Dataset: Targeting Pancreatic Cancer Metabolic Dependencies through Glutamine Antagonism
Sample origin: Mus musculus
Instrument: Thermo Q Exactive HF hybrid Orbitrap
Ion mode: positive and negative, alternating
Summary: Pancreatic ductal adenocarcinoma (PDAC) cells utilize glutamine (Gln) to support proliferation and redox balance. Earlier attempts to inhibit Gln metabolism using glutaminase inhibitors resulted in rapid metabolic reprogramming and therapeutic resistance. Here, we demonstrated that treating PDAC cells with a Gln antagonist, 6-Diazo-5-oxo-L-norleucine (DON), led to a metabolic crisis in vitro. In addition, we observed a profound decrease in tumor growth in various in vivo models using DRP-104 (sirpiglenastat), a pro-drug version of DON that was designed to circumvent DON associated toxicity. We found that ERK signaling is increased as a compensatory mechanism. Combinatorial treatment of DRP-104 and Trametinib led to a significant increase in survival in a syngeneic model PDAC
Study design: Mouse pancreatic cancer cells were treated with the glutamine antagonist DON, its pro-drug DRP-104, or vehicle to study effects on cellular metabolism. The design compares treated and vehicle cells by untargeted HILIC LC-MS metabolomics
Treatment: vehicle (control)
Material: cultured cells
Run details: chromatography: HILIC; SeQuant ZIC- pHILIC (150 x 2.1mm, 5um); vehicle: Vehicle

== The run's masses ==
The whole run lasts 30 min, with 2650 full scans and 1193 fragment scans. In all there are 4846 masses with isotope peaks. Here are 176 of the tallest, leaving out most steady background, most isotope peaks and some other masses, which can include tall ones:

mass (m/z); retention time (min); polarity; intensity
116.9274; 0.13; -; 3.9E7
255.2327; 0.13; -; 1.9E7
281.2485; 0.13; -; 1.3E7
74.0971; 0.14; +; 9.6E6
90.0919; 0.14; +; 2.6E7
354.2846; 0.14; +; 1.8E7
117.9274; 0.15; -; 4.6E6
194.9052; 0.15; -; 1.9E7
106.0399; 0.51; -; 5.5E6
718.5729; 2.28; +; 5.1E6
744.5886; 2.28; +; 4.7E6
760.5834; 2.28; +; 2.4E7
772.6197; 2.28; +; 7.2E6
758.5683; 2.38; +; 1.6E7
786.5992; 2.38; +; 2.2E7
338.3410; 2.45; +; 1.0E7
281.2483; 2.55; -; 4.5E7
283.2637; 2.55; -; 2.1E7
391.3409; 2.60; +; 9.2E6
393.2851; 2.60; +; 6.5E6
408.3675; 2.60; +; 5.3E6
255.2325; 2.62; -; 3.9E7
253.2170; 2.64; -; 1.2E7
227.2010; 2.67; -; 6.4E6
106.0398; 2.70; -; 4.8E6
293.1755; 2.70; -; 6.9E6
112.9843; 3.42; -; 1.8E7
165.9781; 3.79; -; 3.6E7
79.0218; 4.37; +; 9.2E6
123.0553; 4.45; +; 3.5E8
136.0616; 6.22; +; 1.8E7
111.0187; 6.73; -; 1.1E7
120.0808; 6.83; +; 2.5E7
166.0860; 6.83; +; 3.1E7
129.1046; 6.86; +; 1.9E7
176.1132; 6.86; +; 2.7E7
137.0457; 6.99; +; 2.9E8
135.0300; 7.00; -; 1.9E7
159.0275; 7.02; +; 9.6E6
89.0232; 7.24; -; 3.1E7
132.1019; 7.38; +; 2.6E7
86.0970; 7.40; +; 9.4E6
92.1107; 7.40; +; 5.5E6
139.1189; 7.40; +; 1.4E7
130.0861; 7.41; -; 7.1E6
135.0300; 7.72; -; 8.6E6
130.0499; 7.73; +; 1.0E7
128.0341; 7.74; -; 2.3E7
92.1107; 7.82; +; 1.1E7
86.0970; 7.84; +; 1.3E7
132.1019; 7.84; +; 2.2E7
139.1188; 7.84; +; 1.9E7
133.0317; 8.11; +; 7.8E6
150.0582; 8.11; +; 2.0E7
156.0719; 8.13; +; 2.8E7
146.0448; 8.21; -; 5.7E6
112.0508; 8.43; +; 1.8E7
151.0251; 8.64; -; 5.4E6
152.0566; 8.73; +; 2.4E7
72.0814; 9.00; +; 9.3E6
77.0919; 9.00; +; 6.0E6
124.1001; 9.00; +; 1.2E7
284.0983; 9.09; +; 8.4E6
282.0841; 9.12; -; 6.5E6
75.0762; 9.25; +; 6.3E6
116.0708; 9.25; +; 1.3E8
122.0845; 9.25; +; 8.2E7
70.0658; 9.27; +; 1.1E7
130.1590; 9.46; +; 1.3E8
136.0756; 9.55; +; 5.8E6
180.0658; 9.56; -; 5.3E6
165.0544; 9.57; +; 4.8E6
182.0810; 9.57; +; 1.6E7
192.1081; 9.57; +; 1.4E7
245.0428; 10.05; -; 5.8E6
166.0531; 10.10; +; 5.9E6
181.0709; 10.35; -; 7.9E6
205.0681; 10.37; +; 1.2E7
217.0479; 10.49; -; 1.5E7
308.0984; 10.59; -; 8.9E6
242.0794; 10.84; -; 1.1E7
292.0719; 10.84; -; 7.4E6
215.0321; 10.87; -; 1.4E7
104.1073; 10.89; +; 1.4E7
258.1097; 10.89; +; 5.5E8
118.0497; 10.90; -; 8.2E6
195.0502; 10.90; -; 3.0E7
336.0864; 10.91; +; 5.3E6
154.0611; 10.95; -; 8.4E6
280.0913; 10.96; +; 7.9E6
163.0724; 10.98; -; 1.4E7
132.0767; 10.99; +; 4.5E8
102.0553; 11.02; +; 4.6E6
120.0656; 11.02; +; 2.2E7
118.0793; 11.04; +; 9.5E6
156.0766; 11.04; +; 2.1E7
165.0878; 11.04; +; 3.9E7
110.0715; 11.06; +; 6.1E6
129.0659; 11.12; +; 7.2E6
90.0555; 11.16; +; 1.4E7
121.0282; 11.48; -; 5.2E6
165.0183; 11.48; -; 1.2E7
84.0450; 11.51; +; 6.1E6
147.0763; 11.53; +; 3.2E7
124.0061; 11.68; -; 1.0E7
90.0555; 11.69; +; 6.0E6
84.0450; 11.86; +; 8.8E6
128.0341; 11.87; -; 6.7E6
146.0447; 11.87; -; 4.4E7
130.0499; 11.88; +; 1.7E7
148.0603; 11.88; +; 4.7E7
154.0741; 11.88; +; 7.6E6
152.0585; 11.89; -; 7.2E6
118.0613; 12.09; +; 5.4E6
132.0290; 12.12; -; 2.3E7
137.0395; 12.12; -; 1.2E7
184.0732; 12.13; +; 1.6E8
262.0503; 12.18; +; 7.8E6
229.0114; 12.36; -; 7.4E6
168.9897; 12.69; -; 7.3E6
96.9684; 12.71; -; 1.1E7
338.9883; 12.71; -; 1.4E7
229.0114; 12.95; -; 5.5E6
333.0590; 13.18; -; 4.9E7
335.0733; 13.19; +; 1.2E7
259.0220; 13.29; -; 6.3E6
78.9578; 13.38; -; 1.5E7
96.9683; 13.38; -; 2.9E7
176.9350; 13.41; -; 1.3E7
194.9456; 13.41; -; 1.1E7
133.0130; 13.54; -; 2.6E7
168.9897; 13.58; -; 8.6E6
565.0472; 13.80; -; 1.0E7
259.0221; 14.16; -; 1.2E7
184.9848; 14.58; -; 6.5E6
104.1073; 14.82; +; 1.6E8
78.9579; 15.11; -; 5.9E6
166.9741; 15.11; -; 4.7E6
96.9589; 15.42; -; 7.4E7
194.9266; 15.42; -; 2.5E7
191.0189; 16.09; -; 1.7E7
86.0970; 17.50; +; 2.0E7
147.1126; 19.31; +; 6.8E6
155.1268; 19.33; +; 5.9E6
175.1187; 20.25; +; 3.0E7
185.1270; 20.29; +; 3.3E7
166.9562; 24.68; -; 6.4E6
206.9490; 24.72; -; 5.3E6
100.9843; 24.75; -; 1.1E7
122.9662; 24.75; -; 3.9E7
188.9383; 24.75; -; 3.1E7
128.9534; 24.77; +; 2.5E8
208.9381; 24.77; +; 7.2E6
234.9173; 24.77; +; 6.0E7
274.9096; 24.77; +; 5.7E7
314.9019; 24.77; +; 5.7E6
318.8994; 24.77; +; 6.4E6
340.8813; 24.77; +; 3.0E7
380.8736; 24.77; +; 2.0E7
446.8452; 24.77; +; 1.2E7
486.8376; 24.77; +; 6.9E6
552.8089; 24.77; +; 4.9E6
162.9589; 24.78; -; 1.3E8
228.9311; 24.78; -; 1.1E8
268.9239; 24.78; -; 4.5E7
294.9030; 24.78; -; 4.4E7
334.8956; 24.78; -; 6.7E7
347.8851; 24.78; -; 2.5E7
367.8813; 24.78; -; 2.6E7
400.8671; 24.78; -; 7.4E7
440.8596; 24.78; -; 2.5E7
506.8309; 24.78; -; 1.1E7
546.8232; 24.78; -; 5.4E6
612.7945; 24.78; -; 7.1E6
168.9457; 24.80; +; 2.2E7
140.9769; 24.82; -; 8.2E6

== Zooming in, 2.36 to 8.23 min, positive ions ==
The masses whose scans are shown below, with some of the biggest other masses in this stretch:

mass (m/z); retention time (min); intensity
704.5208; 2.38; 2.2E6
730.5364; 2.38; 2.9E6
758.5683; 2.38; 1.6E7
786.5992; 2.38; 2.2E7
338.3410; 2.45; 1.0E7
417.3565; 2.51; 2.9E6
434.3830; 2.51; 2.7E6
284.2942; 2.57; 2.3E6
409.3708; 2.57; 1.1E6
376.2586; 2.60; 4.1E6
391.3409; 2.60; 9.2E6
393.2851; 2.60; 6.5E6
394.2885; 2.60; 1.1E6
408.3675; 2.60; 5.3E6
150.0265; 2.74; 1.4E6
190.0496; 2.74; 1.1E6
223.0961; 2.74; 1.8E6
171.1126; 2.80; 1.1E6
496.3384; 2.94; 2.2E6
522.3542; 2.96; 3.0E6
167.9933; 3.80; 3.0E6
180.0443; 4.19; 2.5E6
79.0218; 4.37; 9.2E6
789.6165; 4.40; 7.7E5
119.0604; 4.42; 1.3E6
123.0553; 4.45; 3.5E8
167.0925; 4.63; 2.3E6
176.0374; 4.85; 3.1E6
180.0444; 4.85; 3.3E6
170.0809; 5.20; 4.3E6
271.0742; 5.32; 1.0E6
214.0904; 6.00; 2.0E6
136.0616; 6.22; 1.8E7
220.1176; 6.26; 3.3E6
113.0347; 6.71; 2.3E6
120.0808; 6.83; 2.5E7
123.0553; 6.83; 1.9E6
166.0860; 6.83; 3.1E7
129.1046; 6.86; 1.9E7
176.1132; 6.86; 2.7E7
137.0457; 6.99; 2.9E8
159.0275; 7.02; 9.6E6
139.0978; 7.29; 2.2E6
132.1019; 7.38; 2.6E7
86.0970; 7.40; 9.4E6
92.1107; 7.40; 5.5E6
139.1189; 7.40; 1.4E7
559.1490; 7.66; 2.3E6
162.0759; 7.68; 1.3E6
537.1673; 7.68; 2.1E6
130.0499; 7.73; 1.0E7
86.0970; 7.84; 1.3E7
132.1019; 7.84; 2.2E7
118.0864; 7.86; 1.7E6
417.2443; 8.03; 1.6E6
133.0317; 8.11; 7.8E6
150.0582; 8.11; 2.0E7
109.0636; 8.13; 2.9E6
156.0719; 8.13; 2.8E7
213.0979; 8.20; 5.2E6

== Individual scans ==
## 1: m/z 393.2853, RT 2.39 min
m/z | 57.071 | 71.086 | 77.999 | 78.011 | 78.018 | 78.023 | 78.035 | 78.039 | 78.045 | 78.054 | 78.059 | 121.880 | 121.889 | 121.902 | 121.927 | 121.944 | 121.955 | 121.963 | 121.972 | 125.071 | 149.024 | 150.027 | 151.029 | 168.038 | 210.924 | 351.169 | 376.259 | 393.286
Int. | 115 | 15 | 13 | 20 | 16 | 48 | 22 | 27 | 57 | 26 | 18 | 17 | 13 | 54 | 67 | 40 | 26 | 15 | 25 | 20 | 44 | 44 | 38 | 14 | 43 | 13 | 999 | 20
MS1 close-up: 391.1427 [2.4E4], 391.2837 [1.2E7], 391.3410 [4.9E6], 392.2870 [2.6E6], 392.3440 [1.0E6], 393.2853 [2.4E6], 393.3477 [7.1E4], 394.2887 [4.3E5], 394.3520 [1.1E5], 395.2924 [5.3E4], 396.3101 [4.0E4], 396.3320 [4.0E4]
Composition C21H37N4O3+; not identified further. This ion alone may not settle the call.

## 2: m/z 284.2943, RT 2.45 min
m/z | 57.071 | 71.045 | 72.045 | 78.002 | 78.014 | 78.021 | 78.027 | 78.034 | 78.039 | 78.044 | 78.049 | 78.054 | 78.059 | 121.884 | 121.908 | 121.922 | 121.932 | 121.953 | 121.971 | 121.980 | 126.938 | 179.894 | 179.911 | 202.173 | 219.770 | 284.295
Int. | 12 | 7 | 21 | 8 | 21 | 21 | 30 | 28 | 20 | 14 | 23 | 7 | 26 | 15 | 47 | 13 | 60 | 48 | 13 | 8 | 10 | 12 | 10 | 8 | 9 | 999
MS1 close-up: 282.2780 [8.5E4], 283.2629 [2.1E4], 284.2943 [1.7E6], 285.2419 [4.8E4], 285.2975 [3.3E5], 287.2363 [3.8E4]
Best ion formula, uncertain: C18H38NO+. This scan alone may not settle the call.

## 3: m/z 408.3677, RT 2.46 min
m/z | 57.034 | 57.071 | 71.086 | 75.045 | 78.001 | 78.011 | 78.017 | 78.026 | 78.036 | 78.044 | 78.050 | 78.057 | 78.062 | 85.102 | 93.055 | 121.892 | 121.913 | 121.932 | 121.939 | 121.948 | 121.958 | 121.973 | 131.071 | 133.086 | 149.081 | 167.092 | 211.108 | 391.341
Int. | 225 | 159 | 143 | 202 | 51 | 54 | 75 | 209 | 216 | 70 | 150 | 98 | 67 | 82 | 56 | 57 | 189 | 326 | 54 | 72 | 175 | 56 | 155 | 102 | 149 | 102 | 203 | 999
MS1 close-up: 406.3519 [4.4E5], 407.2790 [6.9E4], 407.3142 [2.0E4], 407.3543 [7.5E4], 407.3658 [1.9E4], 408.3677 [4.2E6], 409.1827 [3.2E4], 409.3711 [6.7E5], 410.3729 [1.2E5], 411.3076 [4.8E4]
Unknown.

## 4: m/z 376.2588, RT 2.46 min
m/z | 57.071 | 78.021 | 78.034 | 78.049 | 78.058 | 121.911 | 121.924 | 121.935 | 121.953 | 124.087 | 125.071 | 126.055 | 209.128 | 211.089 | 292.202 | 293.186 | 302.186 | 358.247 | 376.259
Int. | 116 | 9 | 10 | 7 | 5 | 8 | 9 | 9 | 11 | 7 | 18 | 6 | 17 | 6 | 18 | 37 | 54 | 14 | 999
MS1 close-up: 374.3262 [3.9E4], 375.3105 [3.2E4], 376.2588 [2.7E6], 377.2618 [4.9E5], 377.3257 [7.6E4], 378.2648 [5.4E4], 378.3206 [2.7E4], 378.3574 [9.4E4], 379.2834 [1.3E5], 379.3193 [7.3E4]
Best ion formula, uncertain: C21H34N3O3+. This ion alone may not settle the call.

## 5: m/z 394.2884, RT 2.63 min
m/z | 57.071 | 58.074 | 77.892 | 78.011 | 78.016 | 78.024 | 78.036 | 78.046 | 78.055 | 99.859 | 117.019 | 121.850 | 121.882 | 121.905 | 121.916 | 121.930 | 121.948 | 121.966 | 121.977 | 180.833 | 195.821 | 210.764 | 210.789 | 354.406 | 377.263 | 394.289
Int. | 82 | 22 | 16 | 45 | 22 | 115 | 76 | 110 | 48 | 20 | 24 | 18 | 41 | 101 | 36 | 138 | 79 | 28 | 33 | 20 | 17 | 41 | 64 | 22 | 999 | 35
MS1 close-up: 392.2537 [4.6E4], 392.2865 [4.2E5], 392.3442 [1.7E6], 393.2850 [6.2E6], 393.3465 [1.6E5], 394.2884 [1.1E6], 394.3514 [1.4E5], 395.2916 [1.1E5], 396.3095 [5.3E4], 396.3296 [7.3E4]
Best ion formula, uncertain: C21H37N4O3+. What was isolated is the M+1 isotope of that ion.

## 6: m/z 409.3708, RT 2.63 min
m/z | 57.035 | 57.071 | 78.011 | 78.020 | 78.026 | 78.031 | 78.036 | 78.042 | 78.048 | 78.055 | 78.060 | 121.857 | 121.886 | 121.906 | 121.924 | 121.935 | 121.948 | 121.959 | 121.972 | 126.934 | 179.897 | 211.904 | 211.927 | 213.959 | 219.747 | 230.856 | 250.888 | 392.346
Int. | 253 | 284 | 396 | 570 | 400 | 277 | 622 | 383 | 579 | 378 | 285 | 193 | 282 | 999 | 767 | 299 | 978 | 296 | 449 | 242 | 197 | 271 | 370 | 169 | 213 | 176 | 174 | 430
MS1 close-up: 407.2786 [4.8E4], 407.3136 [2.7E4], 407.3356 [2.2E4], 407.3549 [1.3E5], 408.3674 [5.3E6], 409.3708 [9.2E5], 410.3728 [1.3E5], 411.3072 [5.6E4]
Neutral losses: NH3 to 392.346.

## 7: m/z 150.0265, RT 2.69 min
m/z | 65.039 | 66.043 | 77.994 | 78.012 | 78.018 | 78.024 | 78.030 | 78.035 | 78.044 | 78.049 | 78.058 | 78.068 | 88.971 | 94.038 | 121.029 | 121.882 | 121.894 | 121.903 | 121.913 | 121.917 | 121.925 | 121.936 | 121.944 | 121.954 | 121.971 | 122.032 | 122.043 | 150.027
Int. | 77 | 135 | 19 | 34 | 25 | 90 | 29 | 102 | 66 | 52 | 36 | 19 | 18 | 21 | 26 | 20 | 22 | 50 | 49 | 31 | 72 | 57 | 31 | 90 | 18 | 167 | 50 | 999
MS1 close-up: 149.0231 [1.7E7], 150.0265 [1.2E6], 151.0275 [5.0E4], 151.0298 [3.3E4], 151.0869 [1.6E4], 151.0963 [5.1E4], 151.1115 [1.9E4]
Neutral losses: CO to 122.032.

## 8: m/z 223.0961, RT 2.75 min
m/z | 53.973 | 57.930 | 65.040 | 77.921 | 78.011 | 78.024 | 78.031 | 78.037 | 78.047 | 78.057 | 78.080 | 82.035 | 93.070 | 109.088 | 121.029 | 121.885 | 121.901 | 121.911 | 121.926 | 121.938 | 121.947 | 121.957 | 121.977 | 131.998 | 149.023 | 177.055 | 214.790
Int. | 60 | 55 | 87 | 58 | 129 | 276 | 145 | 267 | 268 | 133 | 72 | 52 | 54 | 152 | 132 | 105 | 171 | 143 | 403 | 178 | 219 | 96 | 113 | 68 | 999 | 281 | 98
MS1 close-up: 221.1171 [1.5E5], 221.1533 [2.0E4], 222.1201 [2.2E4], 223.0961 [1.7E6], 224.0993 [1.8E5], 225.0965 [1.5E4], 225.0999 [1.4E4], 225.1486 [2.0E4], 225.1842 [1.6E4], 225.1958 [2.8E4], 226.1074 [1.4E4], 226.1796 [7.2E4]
[M+H]+ of C12H14O4; best candidate, uncertain: Diethyl phthalate, CCOC(=O)c1ccccc1C(=O)OCC. Some main peaks are unassigned, so the spectrum may be mixed.

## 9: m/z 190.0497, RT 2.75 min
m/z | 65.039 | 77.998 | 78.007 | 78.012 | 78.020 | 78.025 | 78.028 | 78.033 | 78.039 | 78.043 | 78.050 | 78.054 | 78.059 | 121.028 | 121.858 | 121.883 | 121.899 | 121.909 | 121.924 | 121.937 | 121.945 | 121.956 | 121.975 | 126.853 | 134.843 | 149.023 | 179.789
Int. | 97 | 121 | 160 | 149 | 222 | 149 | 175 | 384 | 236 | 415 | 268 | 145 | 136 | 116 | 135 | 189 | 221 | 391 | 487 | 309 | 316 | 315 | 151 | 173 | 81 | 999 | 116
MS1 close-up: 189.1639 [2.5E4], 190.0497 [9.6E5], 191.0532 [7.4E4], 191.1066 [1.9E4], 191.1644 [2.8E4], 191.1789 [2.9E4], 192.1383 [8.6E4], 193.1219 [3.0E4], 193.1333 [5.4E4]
Best ion formula, uncertain: C10H8NO3+. The call may need more than this one scan. Some main peaks are unassigned, so the spectrum may be mixed.

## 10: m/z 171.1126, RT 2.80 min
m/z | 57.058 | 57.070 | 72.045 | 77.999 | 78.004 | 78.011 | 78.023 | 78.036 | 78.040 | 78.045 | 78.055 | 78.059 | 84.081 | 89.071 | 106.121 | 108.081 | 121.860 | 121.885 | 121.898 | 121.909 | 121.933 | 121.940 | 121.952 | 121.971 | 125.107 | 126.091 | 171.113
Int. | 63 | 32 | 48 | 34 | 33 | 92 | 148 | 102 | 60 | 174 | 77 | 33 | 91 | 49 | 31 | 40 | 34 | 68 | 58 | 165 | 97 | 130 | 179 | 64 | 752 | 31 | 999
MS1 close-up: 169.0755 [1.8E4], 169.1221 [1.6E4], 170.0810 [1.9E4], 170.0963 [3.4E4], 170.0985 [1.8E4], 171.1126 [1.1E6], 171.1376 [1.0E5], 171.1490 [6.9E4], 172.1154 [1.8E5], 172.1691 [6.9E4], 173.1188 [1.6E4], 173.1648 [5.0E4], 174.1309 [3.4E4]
Likely formula C8H14N2O2 ([M+H]+, ion C8H15N2O2+). (p = 0.78). Likely class: Carboxylic acids and derivatives.
Fragment ions:
57.070: C4H9+
72.045: C3H6NO+ (loss of C5H9NO)
77.999: C4NO+
78.055: C2H8NO2+ (loss of C6H7N)
84.081: C5H10N+ (loss of C3H5NO2)
89.071: C3H9N2O+ (loss of C5H6O)
108.081: C7H10N+ (loss of CH5NO2)
125.107: C7H13N2+ (loss of CH2O2)
171.113: precursor

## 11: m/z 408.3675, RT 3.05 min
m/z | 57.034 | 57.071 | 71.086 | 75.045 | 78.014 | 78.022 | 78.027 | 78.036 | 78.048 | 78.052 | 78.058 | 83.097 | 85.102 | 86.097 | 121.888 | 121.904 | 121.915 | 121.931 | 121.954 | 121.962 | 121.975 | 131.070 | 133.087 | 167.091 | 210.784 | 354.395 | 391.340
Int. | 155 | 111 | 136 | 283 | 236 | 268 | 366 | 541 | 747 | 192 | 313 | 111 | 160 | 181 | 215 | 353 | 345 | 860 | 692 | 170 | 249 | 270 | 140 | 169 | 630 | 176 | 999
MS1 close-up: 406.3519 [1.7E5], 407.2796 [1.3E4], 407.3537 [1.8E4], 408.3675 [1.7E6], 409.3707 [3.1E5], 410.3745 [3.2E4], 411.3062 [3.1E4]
Not annotated.

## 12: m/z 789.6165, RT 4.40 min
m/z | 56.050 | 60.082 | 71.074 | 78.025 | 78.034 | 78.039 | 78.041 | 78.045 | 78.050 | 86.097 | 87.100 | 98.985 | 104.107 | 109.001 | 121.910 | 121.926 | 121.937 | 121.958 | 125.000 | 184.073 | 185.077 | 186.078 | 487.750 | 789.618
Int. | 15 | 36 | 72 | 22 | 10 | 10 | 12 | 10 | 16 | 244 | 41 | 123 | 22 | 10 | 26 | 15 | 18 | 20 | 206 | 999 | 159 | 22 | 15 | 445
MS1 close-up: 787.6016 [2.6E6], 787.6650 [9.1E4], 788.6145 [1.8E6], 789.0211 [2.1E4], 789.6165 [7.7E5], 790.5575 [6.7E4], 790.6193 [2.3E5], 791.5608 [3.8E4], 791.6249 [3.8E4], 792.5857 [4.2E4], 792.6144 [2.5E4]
Probably PC 36:1, C44H86NO8P, as [M+H]+. What was isolated is the M+1 isotope of that ion. (p = 0.86)

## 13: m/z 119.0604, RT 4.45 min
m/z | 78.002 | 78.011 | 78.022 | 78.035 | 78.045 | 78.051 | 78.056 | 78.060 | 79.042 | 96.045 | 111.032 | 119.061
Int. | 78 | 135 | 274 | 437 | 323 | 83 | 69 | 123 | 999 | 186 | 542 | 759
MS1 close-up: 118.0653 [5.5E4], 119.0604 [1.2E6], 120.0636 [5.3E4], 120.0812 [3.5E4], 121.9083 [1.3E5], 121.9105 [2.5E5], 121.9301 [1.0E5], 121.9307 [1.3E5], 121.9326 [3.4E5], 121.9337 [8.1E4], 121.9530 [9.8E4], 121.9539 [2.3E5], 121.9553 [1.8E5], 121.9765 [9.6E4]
Not annotated.

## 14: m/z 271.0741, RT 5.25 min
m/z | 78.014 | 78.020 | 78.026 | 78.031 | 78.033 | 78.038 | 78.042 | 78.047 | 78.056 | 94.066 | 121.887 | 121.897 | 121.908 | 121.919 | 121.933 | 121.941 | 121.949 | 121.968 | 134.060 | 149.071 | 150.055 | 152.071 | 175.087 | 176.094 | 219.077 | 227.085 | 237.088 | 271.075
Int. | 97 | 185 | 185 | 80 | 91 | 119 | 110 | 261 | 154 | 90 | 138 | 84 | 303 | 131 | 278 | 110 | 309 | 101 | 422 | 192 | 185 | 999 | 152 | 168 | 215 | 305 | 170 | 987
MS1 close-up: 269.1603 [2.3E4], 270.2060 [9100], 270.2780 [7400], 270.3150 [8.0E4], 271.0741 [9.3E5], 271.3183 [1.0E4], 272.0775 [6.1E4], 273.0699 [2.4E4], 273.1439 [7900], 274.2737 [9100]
Neutral losses: H2S to 237.088, CO2 to 227.085.

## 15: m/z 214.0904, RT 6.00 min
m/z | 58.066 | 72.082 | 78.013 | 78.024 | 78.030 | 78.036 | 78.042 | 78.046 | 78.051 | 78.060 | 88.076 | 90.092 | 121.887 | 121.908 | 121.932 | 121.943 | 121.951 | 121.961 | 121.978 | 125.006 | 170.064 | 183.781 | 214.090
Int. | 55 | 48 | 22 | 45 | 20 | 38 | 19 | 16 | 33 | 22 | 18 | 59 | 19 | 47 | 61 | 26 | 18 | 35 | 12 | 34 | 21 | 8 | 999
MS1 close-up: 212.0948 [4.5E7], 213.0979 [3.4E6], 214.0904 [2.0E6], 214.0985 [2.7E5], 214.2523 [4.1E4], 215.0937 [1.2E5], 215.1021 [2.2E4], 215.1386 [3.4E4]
Not annotated.

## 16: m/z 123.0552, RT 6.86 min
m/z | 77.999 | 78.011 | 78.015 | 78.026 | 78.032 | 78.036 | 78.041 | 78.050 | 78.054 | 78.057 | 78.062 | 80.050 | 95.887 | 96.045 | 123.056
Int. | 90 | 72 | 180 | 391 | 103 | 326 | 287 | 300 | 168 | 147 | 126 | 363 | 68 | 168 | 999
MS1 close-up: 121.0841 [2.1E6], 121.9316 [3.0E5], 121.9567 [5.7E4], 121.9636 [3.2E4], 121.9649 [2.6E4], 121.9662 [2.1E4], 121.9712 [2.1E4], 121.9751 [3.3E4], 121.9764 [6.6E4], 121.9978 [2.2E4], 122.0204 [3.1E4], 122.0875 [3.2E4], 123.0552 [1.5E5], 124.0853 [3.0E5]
Best ion formula, uncertain: C6H7N2O+. The call may need more than this one scan.

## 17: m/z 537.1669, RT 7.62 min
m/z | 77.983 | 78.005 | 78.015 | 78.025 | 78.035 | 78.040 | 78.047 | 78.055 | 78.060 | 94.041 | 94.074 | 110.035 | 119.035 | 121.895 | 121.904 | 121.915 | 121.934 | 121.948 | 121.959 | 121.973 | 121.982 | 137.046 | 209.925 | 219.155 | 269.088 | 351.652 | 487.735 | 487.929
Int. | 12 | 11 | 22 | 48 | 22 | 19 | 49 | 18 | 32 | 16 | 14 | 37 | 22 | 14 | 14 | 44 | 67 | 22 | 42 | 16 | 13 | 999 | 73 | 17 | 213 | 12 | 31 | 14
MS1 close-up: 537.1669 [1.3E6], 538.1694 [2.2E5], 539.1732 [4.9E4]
Composition C20H25N8O10+; not identified further. (p = 0.98).
Fragment ions:
269.088: C9H17O9+

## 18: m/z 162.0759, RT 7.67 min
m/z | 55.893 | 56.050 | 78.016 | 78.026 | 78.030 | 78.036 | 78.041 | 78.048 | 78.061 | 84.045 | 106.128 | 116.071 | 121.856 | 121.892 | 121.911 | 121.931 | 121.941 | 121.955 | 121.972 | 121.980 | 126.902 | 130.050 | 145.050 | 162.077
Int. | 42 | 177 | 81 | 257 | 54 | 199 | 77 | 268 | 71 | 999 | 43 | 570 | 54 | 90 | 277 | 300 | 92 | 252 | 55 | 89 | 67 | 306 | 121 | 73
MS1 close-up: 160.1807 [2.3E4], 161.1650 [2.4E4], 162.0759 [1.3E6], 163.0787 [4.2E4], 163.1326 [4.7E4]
Tentatively Glutamic acid gamma methyl ester, COC(=O)CCC(N)C(=O)O or a related isomer (C6H11NO4, [M+H]+). (p = 0.58).
Chance of each structure for C6H11NO4 [M+H]+:
Glutamic acid gamma methyl ester, COC(=O)CCC(N)C(=O)O: 34%
other: 66%
Fragment ions:
56.050: C3H6N+
84.045: C4H6NO+ (loss of C2H6O3)
116.071: C5H10NO2+ (loss of CH2O2)
130.050: C5H8NO3+ (loss of CH4O)
145.050: C6H9O4+ (loss of NH3)
162.077: precursor

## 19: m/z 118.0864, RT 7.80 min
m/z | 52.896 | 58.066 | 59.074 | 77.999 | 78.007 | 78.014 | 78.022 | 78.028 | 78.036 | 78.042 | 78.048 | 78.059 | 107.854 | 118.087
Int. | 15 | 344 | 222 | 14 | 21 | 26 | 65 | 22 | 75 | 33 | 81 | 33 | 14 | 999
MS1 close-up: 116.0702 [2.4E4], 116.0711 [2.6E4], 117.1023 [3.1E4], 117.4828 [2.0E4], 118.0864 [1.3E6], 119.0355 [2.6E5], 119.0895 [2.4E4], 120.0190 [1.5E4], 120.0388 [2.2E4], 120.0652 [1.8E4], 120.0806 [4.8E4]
Tentative formulas, best first: C5H12NO2+ 0.11. Neutral losses: C2H4O2 to 58.066.

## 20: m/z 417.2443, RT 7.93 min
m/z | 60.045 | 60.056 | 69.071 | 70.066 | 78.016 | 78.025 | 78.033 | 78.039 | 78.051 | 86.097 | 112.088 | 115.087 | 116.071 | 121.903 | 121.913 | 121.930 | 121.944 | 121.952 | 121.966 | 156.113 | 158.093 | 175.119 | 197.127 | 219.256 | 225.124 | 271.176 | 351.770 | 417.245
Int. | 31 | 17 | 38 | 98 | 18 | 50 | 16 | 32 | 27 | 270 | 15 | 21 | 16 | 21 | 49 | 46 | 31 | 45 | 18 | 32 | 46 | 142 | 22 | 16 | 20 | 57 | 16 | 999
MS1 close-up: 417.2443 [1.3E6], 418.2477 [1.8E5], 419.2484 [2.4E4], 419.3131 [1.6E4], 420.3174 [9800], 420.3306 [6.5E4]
Likely formula C17H32N6O6 ([M+H]+, ion C17H33N6O6+). (p = 0.93). Likely class: Polypeptides.
Fragment ions:
60.045: C2H6NO+
69.071: C5H9+
70.066: C4H8N+
78.033: C5H4N+
86.097: C5H12N+
112.088: C5H10N3+
115.087: C5H11N2O+
116.071: C5H10NO2+
156.113: C7H14N3O+
158.093: C6H12N3O2+
175.119: C6H15N4O2+
225.124: C11H17N2O3+
417.245: precursor

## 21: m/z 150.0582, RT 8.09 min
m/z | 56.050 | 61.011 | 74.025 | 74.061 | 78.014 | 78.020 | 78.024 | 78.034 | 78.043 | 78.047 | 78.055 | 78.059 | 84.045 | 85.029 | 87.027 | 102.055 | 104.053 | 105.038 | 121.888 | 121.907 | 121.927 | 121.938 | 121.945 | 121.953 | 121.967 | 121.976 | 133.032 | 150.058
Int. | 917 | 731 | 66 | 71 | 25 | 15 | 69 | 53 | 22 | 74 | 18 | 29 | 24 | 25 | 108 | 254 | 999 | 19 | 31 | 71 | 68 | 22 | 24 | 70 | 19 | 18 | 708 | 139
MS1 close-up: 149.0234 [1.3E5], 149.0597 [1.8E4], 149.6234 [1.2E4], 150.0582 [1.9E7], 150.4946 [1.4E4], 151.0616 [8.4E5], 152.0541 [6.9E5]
[M+H]+ of Methionine (C5H11NO2S); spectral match. CSCCC(N)C(=O)O.
Fragment ions:
56.050: C3H6N+ (loss of C2H6O2S)
61.011: C2H5S+ (loss of C3H7NO2)
74.025: C2H4NO2+ (loss of C3H8S)
74.061: C3H8NO+ (loss of C2H4OS)
84.045: C4H6NO+
85.029: C4H5O2+
87.027: C4H7S+ (loss of CH5NO2)
102.055: C4H8NO2+ (loss of CH4S)
104.053: C4H10NS+ (loss of CH2O2)
105.038: C4H9OS+ (loss of CH3NO)
133.032: C5H9O2S+ (loss of NH3)
150.058: precursor

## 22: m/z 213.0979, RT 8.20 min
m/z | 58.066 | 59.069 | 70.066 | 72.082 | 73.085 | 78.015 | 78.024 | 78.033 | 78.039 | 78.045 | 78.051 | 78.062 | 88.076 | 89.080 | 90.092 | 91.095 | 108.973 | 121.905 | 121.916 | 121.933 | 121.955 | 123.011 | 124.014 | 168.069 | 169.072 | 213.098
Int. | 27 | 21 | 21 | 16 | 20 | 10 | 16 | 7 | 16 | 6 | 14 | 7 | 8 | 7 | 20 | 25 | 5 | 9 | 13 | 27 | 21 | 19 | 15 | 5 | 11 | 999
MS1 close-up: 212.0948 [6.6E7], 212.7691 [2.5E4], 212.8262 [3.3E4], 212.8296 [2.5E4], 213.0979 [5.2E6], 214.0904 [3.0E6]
Composition C7H18NO4S+; not identified further. What was isolated is the M+1 isotope of that ion.

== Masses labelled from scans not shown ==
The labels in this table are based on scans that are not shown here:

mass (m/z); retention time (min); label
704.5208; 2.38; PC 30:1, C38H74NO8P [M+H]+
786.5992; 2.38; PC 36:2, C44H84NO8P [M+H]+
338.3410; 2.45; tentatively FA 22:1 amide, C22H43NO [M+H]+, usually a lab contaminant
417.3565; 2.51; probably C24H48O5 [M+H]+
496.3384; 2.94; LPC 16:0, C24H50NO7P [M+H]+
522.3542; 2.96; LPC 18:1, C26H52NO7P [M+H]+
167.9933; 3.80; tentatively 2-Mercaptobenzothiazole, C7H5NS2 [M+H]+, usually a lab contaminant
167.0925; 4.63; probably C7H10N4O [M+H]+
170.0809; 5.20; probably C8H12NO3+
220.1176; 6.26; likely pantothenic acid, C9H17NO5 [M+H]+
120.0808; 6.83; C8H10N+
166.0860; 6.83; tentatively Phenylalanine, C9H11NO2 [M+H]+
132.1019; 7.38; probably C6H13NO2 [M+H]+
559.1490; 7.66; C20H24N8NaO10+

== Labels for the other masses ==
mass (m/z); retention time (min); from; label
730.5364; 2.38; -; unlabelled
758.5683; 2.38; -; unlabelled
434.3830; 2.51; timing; probably [M+NH4]+ of the molecule that gives 417.3565 (C24H48O5)
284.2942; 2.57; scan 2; tentatively C18H38NO+
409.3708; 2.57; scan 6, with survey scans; probably an isotope peak of 408.3675
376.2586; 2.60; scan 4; tentatively C21H34N3O3+
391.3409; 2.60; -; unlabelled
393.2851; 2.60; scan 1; probably C21H37N4O3+
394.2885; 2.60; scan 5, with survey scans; probably an isotope peak of 393.2851
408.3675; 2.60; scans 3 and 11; unlabelled
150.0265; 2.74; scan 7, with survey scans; probably an isotope peak of 149.0231
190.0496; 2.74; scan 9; tentatively C10H8NO3+ (the spectrum may be mixed)
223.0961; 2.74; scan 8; tentatively Diethyl phthalate, C12H14O4 [M+H]+ (the spectrum may be mixed), usually a lab contaminant
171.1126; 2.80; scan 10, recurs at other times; probably C8H14N2O2 [M+H]+ (perhaps background, or a peak's tail)
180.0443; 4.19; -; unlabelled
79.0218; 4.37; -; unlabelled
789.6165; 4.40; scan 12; perhaps an isotope peak of C44H87NO8P+
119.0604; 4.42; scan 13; unlabelled
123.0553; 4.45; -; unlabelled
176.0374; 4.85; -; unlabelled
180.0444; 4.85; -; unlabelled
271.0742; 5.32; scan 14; unlabelled
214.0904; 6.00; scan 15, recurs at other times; unlabelled (perhaps background, or a peak's tail)
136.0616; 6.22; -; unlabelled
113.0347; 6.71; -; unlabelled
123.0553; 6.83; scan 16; tentatively C6H7N2O+
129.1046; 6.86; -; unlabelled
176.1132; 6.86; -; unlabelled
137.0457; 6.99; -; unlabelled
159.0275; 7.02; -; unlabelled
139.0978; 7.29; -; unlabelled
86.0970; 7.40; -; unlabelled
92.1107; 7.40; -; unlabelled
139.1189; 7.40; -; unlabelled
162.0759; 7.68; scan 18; tentatively Glutamic acid gamma methyl ester or an isomer, C6H11NO4 [M+H]+
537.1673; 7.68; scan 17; C20H25N8O10+
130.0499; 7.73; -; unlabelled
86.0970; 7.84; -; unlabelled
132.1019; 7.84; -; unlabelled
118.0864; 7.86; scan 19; unlabelled
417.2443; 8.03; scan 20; probably C17H32N6O6 [M+H]+
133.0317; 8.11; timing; probably [M+H-NH3]+ of the molecule that gives 150.0582 (putatively Methionine)
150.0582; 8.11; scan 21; putatively Methionine, C5H11NO2S [M+H]+
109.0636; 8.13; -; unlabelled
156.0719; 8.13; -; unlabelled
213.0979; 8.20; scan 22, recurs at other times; perhaps an isotope peak of C7H18NO4S+ (perhaps background, or a peak's tail)

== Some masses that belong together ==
- At 2.51 min, 2 masses probably come from one molecule, C24H48O5: 417.3565 [M+H]+ and 434.3830 [M+NH4]+.
- At 8.11 min, 2 masses probably come from one molecule, putatively Methionine (C5H11NO2S): 150.0582 [M+H]+ and 133.0317 [M+H-NH3]+.